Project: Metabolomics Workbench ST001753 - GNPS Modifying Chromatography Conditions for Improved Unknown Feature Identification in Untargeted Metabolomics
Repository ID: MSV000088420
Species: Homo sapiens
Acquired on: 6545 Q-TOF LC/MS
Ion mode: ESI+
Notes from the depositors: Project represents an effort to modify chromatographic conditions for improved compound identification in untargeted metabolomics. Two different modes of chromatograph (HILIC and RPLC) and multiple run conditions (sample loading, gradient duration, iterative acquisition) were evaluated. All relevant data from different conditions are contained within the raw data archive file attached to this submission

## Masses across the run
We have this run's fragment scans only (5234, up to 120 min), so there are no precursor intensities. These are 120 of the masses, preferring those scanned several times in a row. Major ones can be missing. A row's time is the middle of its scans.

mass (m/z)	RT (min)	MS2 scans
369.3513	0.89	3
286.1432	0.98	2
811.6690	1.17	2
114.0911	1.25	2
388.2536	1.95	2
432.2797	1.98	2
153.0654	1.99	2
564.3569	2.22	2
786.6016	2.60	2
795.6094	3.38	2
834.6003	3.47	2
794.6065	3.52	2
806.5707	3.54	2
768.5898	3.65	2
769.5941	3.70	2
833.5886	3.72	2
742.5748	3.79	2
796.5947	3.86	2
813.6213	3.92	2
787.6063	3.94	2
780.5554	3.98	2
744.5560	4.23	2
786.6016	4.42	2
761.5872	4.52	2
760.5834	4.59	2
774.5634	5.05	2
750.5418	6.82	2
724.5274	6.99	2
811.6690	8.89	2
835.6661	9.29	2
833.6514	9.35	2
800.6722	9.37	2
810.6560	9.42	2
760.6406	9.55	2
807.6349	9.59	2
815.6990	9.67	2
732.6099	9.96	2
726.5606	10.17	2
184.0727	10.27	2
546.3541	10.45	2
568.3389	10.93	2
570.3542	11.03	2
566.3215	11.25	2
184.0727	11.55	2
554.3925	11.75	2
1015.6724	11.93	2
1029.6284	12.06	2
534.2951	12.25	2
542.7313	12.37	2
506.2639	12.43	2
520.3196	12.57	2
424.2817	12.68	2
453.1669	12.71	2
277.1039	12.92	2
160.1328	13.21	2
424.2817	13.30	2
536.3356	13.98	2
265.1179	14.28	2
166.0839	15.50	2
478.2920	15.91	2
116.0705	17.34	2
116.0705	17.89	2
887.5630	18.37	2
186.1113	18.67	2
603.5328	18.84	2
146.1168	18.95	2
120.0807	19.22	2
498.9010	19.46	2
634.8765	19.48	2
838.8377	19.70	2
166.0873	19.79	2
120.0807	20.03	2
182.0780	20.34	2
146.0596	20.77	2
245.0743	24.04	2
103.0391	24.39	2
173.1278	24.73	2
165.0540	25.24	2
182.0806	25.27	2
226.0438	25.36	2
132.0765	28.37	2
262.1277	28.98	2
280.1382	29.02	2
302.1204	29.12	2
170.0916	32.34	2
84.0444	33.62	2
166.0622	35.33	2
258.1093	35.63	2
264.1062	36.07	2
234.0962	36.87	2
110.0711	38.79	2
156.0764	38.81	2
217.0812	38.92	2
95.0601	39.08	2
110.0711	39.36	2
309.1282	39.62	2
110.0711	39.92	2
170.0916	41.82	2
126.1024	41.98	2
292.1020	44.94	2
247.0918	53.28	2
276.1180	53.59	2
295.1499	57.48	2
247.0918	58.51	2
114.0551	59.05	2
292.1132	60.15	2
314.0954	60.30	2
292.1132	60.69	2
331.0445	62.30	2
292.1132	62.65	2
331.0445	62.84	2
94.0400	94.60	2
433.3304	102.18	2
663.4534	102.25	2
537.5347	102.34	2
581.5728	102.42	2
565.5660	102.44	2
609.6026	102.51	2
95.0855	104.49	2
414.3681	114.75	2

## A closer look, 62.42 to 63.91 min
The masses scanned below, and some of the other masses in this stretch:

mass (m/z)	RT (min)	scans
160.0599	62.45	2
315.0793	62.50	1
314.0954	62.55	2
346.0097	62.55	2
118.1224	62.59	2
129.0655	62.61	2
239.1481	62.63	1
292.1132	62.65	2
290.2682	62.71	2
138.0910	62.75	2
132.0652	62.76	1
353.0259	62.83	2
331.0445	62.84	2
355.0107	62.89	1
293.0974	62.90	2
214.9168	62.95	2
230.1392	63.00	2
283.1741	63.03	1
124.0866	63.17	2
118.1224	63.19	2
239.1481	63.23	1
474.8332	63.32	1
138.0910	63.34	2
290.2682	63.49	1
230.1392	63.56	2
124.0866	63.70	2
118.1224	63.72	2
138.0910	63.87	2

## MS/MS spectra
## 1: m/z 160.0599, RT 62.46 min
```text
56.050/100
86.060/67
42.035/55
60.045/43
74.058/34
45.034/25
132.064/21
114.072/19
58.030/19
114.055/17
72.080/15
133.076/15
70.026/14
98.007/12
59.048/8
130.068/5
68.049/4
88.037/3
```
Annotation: Ion formula probably C6H10NO4+. Possibly formed in the source. Estimated probability 0.65.
Peak formulas, by exact mass: m/z 42.035 C2H4N+ (loss of C4H6O4); m/z 45.034 C2H5O+ (loss of C4H5NO3); m/z 56.050 C3H6N+ (loss of C3H4O4); m/z 86.060 C4H8NO+ (loss of C2H2O3); m/z 114.055 C5H8NO2+ (loss of CH2O2)

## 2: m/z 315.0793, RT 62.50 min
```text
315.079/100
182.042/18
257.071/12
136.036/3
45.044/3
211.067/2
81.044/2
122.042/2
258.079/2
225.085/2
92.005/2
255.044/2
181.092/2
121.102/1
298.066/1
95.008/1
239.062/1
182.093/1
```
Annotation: [M+Na]+ of C10H16N2O8, probably EDTA, O=C(O)CN(CCN(CC(=O)O)CC(=O)O)CC(=O)O. Estimated probability 0.71. Likely class: Carboxylic acids and derivatives.
Peak formulas, by exact mass: m/z 136.036 C5H7NNaO2+ (loss of C5H9NO6); m/z 182.042 C6H9NNaO4+ (loss of C4H7NO4); m/z 211.067 C7H12N2NaO4+ (loss of C3H4O4); m/z 225.085 C8H14N2NaO4+ (loss of C2H2O4); m/z 239.062 C8H12N2NaO5+ (loss of C2H4O3); m/z 315.079 C10H16N2NaO8+ (precursor)
Ranked candidates for C10H16N2O8 [M+Na]+: 71% EDTA, O=C(O)CN(CCN(CC(=O)O)CC(=O)O)CC(=O)O; 29% none of these

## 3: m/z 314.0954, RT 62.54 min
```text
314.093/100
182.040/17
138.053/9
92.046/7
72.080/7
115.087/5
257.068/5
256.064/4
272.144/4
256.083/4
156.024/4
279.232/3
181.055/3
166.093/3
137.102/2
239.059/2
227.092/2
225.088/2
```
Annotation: Ion formula probably C10H17N3NaO7+. Estimated probability 0.81.
Peak formulas, by exact mass: m/z 72.080 C4H10N+; m/z 138.053 C5H9NNaO2+ (loss of C5H8N2O5); m/z 182.040 C3H8N3O6+ (loss of C7H9NaO); m/z 225.088 C10H13N2O4+; m/z 314.093 C10H17N3NaO7+ (precursor)

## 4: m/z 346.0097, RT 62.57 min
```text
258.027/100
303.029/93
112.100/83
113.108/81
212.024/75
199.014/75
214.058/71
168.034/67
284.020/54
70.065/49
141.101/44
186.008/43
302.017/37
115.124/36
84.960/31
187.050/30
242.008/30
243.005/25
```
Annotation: Low-mass fragments fit 115.124 C6H15N2+, 113.108 C6H13N2+, 70.065 C4H8N+.

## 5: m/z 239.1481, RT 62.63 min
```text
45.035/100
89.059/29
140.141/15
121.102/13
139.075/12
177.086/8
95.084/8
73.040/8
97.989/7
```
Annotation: Composition C10H23O6+; not identified further. A better scan would help confirm this.

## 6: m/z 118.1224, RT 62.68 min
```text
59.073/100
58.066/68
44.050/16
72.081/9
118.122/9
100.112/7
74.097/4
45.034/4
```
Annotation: Composition C6H16NO+; not identified further. Estimated probability 1.00. Likely class: Organonitrogen compounds.
Peak formulas, by exact mass: m/z 44.050 C2H6N+ (loss of C4H10O); m/z 58.066 C3H8N+ (loss of C3H8O); m/z 72.081 C4H10N+ (loss of C2H6O); m/z 74.097 C4H12N+ (loss of C2H4O); m/z 100.112 C6H14N+ (loss of H2O); m/z 118.122 C6H16NO+ (precursor)

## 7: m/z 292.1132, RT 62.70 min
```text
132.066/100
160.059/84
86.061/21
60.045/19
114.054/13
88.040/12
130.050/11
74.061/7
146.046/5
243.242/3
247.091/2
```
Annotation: [M+H]+ of C10H17N3O7; best candidate, uncertain: NC(=O)CN(CCN(CC(=O)O)CC(=O)O)CC(=O)O. Estimated probability 0.68. Likely class: Carboxylic acids and derivatives.
Peak formulas, by exact mass: m/z 60.045 C2H6NO+; m/z 74.061 C3H8NO+; m/z 86.061 C4H8NO+; m/z 88.040 C3H6NO2+; m/z 114.054 C5H8NO2+ (loss of C5H10N2O5); m/z 130.050 C5H8NO3+ (loss of C5H10N2O4); m/z 132.066 C5H10NO3+ (loss of C5H8N2O4); m/z 160.059 C6H10NO4+ (loss of C4H8N2O3)
Ranked candidates for C10H17N3O7 [M+H]+: 68% NC(=O)CN(CCN(CC(=O)O)CC(=O)O)CC(=O)O; 32% none of these

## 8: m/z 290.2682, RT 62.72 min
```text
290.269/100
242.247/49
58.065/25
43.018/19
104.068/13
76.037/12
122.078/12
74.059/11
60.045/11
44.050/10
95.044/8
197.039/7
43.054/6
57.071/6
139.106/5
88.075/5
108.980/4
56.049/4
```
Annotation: Ion formula probably C16H36NO3+. Estimated probability 0.88.
Peak formulas, by exact mass: m/z 43.018 C2H3O+; m/z 43.054 C3H7+; m/z 44.050 C2H6N+; m/z 56.049 C3H6N+; m/z 58.065 C3H8N+; m/z 60.045 C2H6NO+; m/z 74.059 C3H8NO+; m/z 88.075 C4H10NO+; m/z 242.247 C15H32NO+ (loss of CH4O2); m/z 290.269 C16H36NO3+ (precursor)
Ranked candidates: 29% 16-hydroxypalmitic acid, O=C(O)CCCCCCCCCCCCCCCO as [M+NH4]+; 4% hydroxyhexadecanoate, CCCCCCCCCCCCCCC(O)C(=O)O as [M+NH4]+; 4% N,N-bis(2-hydroxyethyl)dodecan-1-amine oxide, CCCCCCCCCCCC[N+]([O-])(CCO)CCO as [M+H]+; 63% none of these

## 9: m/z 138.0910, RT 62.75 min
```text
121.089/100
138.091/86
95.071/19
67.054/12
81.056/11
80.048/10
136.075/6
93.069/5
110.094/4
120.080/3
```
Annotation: Ion C8H12NO+, likely [M+H]+ of C8H11NO; structure open. Estimated probability 0.73.
Peak formulas, by exact mass: m/z 67.054 C5H7+ (loss of C3H5NO); m/z 93.069 C7H9+ (loss of CH3NO); m/z 121.089 C8H11N+•; m/z 138.091 C8H12NO+ (precursor)
Ranked candidates: 25% 2,4,6-Trimethylpyridine 1-oxide, Cc1cc(C)[n+]([O-])c(C)c1 as [M+H]+; 13% 1-hydroxy-2,4,5-trimethylpyridin-1-ium, Cc1cc(C)[n+](O)cc1C as [M]+; 9% 1-hydroxy-2,3,6-trimethylpyridin-1-ium, Cc1ccc(C)[n+](O)c1C as [M]+; 7% 1-hydroxy-2,3,4-trimethylpyridin-1-ium, Cc1cc[n+](O)c(C)c1C as [M]+; 4% 2,3,5-trimethyl-1-oxidopyridin-1-ium, Cc1cc(C)c(C)[n+]([O-])c1 as [M+H]+; 42% none of these

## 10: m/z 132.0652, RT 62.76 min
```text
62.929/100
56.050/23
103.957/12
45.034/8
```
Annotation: Ion C5H10NO3+, likely [M+H]+ of C5H9NO3; structure open. Some main peaks are unassigned, so the spectrum may be mixed.

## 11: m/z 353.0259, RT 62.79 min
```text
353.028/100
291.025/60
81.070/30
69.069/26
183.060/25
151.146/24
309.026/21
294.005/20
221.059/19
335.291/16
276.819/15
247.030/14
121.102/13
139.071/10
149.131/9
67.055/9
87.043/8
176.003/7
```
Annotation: Low-mass fragments fit 149.131 C11H17+, 87.043 C4H7O2+, 81.070 C6H9+, 69.069 C5H9+.

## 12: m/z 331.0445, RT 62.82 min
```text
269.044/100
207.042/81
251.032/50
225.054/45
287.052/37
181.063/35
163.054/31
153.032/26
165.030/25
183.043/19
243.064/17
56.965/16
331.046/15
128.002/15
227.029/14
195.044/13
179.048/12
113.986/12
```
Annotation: Reads as calcium adduct ion (CaC10H15N2O8+). Estimated probability 0.79.

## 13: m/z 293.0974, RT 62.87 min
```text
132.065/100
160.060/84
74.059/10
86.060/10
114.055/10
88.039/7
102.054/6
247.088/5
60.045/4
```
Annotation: Putatively EDTA (C10H16N2O8, [M+H]+): O=C(O)CN(CCN(CC(=O)O)CC(=O)O)CC(=O)O. Belongs to Organic acids and derivatives / Carboxylic acids and derivatives.
Peak formulas, by exact mass: m/z 74.059 C3H8NO+; m/z 86.060 C4H8NO+; m/z 88.039 C3H6NO2+; m/z 102.054 C4H8NO2+ (loss of C6H9NO6); m/z 114.055 C5H8NO2+ (loss of C5H9NO6); m/z 132.065 C5H10NO3+ (loss of C5H7NO5); m/z 160.060 C6H10NO4+ (loss of C4H7NO4)

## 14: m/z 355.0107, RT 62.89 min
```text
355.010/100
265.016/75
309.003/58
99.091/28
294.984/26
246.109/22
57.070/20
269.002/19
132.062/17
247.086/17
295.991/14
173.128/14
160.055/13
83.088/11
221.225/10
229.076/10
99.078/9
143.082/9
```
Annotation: Ion formula probably C15H10ClF2N2O2S+.

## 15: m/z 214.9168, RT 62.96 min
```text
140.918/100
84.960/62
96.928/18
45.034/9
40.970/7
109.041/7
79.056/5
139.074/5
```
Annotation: Reads as inorganic or metal-containing ion. Estimated probability 0.80.

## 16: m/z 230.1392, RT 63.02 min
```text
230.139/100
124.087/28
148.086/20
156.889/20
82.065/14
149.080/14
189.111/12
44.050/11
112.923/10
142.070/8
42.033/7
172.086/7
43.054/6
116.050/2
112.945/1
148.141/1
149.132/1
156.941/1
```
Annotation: Ion formula probably C12H16N5+. A better scan would help confirm this.

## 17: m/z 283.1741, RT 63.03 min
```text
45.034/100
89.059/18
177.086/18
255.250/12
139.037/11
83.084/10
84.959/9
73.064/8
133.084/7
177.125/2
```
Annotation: [M+H]+ of C12H26O7; best candidate, uncertain: Hexaethylene glycol, OCCOCCOCCOCCOCCOCCO. This spectrum alone may not be enough to confirm it. Estimated probability 0.66.
Peak formulas, by exact mass: m/z 45.034 C2H5O+; m/z 73.064 C4H9O+; m/z 89.059 C4H9O2+ (loss of C8H18O5)
Ranked candidates for C12H26O7 [M+H]+: 66% Hexaethylene glycol, OCCOCCOCCOCCOCCOCCO; 34% none of these

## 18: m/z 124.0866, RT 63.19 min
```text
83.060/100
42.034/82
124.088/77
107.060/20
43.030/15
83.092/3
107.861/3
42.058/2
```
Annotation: Composition C6H10N3+; not identified further. Estimated probability 1.00.
Peak formulas, by exact mass: m/z 42.034 C2H4N+ (loss of C4H6N2); m/z 83.060 C4H7N2+ (loss of C2H3N); m/z 107.060 C6H7N2+ (loss of NH3); m/z 124.088 C6H10N3+ (precursor)

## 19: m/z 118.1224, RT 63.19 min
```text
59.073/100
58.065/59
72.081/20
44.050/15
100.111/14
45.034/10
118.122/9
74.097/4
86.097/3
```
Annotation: [M+H]+ of C6H15NO, probably N,N-Diethylethanolamine, CCN(CC)CCO. Estimated probability 0.80. Likely class: Organonitrogen compounds.
Peak formulas, by exact mass: m/z 44.050 C2H6N+ (loss of C4H10O); m/z 45.034 C2H5O+ (loss of C4H11N); m/z 58.065 C3H8N+ (loss of C3H8O); m/z 72.081 C4H10N+ (loss of C2H6O); m/z 118.122 C6H16NO+ (precursor)
Ranked candidates for C6H15NO [M+H]+: 80% N,N-Diethylethanolamine, CCN(CC)CCO; 20% none of these

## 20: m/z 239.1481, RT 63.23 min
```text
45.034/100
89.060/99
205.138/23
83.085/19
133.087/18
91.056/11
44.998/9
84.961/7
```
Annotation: [M+H]+ of C10H22O6; probably pentaethylene glycol, OCCOCCOCCOCCOCCO or a near isomer. Estimated probability 0.78. Likely class: Organooxygen compounds.
Peak formulas, by exact mass: m/z 44.998 CHO2+; m/z 45.034 C2H5O+ (loss of C8H18O5); m/z 83.085 C6H11+; m/z 89.060 C4H9O2+ (loss of C6H14O4)
Ranked candidates for C10H22O6 [M+H]+: 32% pentaethylene glycol, OCCOCCOCCOCCOCCO; 68% none of these

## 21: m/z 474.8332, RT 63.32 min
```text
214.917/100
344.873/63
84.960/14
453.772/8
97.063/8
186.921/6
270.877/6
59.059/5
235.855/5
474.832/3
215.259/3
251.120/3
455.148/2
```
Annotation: Reads as inorganic or metal-containing ion. Estimated probability 0.80.

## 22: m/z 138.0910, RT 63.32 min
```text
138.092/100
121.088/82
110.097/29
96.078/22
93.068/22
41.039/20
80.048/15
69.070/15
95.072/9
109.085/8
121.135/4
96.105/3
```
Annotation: Ion C8H12NO+, likely [M+H]+ of C8H11NO; structure open. Estimated probability 0.71.
Peak formulas, by exact mass: m/z 41.039 C3H5+ (loss of C5H7NO); m/z 69.070 C5H9+ (loss of C3H3NO); m/z 80.048 C5H6N+ (loss of C3H6O); m/z 110.097 C7H12N+ (loss of CO); m/z 121.088 C8H11N+•; m/z 138.092 C8H12NO+ (precursor)
Ranked candidates: 25% 2,4,6-Trimethylpyridine 1-oxide, Cc1cc(C)[n+]([O-])c(C)c1 as [M+H]+; 13% 1-hydroxy-2,4,5-trimethylpyridin-1-ium, Cc1cc(C)[n+](O)cc1C as [M]+; 9% 1-hydroxy-2,3,6-trimethylpyridin-1-ium, Cc1ccc(C)[n+](O)c1C as [M]+; 7% 1-hydroxy-2,3,4-trimethylpyridin-1-ium, Cc1cc[n+](O)c(C)c1C as [M]+; 4% 2,3,5-trimethyl-1-oxidopyridin-1-ium, Cc1cc(C)c(C)[n+]([O-])c1 as [M+H]+; 42% none of these

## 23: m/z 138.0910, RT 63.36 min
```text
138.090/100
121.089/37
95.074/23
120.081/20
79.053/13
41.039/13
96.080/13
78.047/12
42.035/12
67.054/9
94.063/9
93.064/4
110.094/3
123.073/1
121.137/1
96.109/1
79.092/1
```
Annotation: Ion C8H12NO+, likely [M+H]+ of C8H11NO; structure open. Estimated probability 0.71.
Peak formulas, by exact mass: m/z 41.039 C3H5+ (loss of C5H7NO); m/z 67.054 C5H7+ (loss of C3H5NO); m/z 78.047 C6H6+•; m/z 96.080 C6H10N+ (loss of C2H2O); m/z 120.081 C8H10N+ (loss of H2O); m/z 121.089 C8H11N+•; m/z 138.090 C8H12NO+ (precursor)
Ranked candidates: 25% 2,4,6-Trimethylpyridine 1-oxide, Cc1cc(C)[n+]([O-])c(C)c1 as [M+H]+; 13% 1-hydroxy-2,4,5-trimethylpyridin-1-ium, Cc1cc(C)[n+](O)cc1C as [M]+; 9% 1-hydroxy-2,3,6-trimethylpyridin-1-ium, Cc1ccc(C)[n+](O)c1C as [M]+; 7% 1-hydroxy-2,3,4-trimethylpyridin-1-ium, Cc1cc[n+](O)c(C)c1C as [M]+; 4% 2,3,5-trimethyl-1-oxidopyridin-1-ium, Cc1cc(C)c(C)[n+]([O-])c1 as [M+H]+; 42% none of these

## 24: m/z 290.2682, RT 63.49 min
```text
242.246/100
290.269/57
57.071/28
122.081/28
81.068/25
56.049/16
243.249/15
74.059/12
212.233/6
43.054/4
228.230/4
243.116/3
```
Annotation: [M+H]+ of C16H35NO3; a weak lead is N,N-bis(2-hydroxyethyl)dodecan-1-amine oxide, CCCCCCCCCCCC[N+]([O-])(CCO)CCO or something close to it. Estimated probability 0.63. Likely class: Organonitrogen compounds.
Peak formulas, by exact mass: m/z 43.054 C3H7+; m/z 56.049 C3H6N+; m/z 74.059 C3H8NO+; m/z 122.081 C4H12NO3+ (loss of C12H24); m/z 242.246 C15H32NO+ (loss of CH4O2); m/z 290.269 C16H36NO3+ (precursor)

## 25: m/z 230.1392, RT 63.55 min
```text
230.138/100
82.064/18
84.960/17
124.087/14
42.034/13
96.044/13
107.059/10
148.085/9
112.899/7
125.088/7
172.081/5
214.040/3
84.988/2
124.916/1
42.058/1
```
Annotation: Composition C12H16N5+; not identified further. A better scan would help confirm this.

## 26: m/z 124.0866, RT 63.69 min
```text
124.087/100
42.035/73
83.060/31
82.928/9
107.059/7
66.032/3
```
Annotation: Composition C6H10N3+; not identified further. Estimated probability 1.00.
Peak formulas, by exact mass: m/z 42.035 C2H4N+ (loss of C4H6N2); m/z 83.060 C4H7N2+ (loss of C2H3N); m/z 124.087 C6H10N3+ (precursor)

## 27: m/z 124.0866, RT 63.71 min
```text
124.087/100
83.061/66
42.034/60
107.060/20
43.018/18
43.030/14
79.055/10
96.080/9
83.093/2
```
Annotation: Composition C6H10N3+; not identified further. Estimated probability 1.00.
Peak formulas, by exact mass: m/z 42.034 C2H4N+ (loss of C4H6N2); m/z 83.061 C4H7N2+ (loss of C2H3N); m/z 107.060 C6H7N2+ (loss of NH3); m/z 124.087 C6H10N3+ (precursor)

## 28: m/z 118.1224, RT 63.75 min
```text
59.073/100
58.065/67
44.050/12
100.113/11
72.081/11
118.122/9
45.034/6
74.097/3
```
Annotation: [M+H]+ of C6H15NO, probably N,N-Diethylethanolamine, CCN(CC)CCO. Estimated probability 0.80. Likely class: Organonitrogen compounds.
Peak formulas, by exact mass: m/z 44.050 C2H6N+ (loss of C4H10O); m/z 45.034 C2H5O+ (loss of C4H11N); m/z 58.065 C3H8N+ (loss of C3H8O); m/z 72.081 C4H10N+ (loss of C2H6O); m/z 100.113 C6H14N+ (loss of H2O); m/z 118.122 C6H16NO+ (precursor)
Ranked candidates for C6H15NO [M+H]+: 80% N,N-Diethylethanolamine, CCN(CC)CCO; 20% none of these

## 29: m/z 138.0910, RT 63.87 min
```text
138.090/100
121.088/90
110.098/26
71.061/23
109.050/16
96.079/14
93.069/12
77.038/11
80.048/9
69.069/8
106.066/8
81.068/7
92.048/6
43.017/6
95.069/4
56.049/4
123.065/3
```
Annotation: Ion C8H12NO+, likely [M+H]+ of C8H11NO; structure open. Estimated probability 0.96.
Peak formulas, by exact mass: m/z 43.017 C2H3O+ (loss of C6H9N); m/z 56.049 C3H6N+ (loss of C5H6O); m/z 69.069 C5H9+ (loss of C3H3NO); m/z 77.038 C6H5+ (loss of C2H7NO); m/z 93.069 C7H9+ (loss of CH3NO); m/z 121.088 C8H11N+•; m/z 138.090 C8H12NO+ (precursor)

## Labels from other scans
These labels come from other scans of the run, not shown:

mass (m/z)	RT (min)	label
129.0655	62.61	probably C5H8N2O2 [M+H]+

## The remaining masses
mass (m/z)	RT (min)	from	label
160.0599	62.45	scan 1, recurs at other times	tentatively C6H10NO4+ (perhaps background, or a peak's tail)
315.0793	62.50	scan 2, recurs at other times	likely EDTA, C10H16N2O8 [M+Na]+, usually a lab contaminant (perhaps background, or a peak's tail)
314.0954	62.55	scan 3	tentatively C10H17N3NaO7+
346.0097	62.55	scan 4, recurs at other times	unassigned (perhaps background, or a peak's tail)
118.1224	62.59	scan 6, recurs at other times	C6H16NO+ (perhaps background, or a peak's tail)
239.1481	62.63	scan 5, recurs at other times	probably C10H23O6+ (perhaps background, or a peak's tail)
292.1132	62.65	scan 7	tentatively NC(=O)CN(CCN(CC(=O)O)CC(=O)O)CC(=O)O, C10H17N3O7 [M+H]+, usually a lab contaminant
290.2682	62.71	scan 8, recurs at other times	tentatively C16H36NO3+ (perhaps background, or a peak's tail)
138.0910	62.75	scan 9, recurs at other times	probably C8H11NO [M+H]+ (perhaps background, or a peak's tail)
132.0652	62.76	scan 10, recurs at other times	probably C5H9NO3 [M+H]+ (the spectrum may be mixed) (perhaps background, or a peak's tail)
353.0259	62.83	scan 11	unassigned
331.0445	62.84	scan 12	probably a calcium adduct ion
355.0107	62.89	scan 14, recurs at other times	tentatively C15H10ClF2N2O2S+ (perhaps background, or a peak's tail)
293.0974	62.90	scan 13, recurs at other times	putatively EDTA, C10H16N2O8 [M+H]+, usually a lab contaminant (perhaps background, or a peak's tail)
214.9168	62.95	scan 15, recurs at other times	probably an inorganic or metal-containing ion (perhaps background, or a peak's tail)
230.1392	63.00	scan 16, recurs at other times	tentatively C12H16N5+ (perhaps background, or a peak's tail)
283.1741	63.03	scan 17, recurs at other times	tentatively Hexaethylene glycol, C12H26O7 [M+H]+, usually a lab contaminant (perhaps background, or a peak's tail)
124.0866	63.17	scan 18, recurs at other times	C6H10N3+ (perhaps background, or a peak's tail)
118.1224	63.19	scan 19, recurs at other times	likely N,N-Diethylethanolamine, C6H15NO [M+H]+, usually a lab contaminant (perhaps background, or a peak's tail)
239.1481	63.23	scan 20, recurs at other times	likely pentaethylene glycol or an isomer, C10H22O6 [M+H]+, usually a lab contaminant (perhaps background, or a peak's tail)
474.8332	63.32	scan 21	probably an inorganic or metal-containing ion
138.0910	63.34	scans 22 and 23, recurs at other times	probably C8H11NO [M+H]+ (perhaps background, or a peak's tail)
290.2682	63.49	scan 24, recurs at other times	tentatively N,N-bis(2-hydroxyethyl)dodecan-1-amine oxide or an isomer, C16H35NO3 [M+H]+, usually a lab contaminant (perhaps background, or a peak's tail)
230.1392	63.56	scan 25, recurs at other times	probably C12H16N5+ (perhaps background, or a peak's tail)
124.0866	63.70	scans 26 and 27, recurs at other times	C6H10N3+ (perhaps background, or a peak's tail)
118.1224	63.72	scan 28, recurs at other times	likely N,N-Diethylethanolamine, C6H15NO [M+H]+, usually a lab contaminant (perhaps background, or a peak's tail)
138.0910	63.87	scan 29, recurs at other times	probably C8H11NO [M+H]+ (perhaps background, or a peak's tail)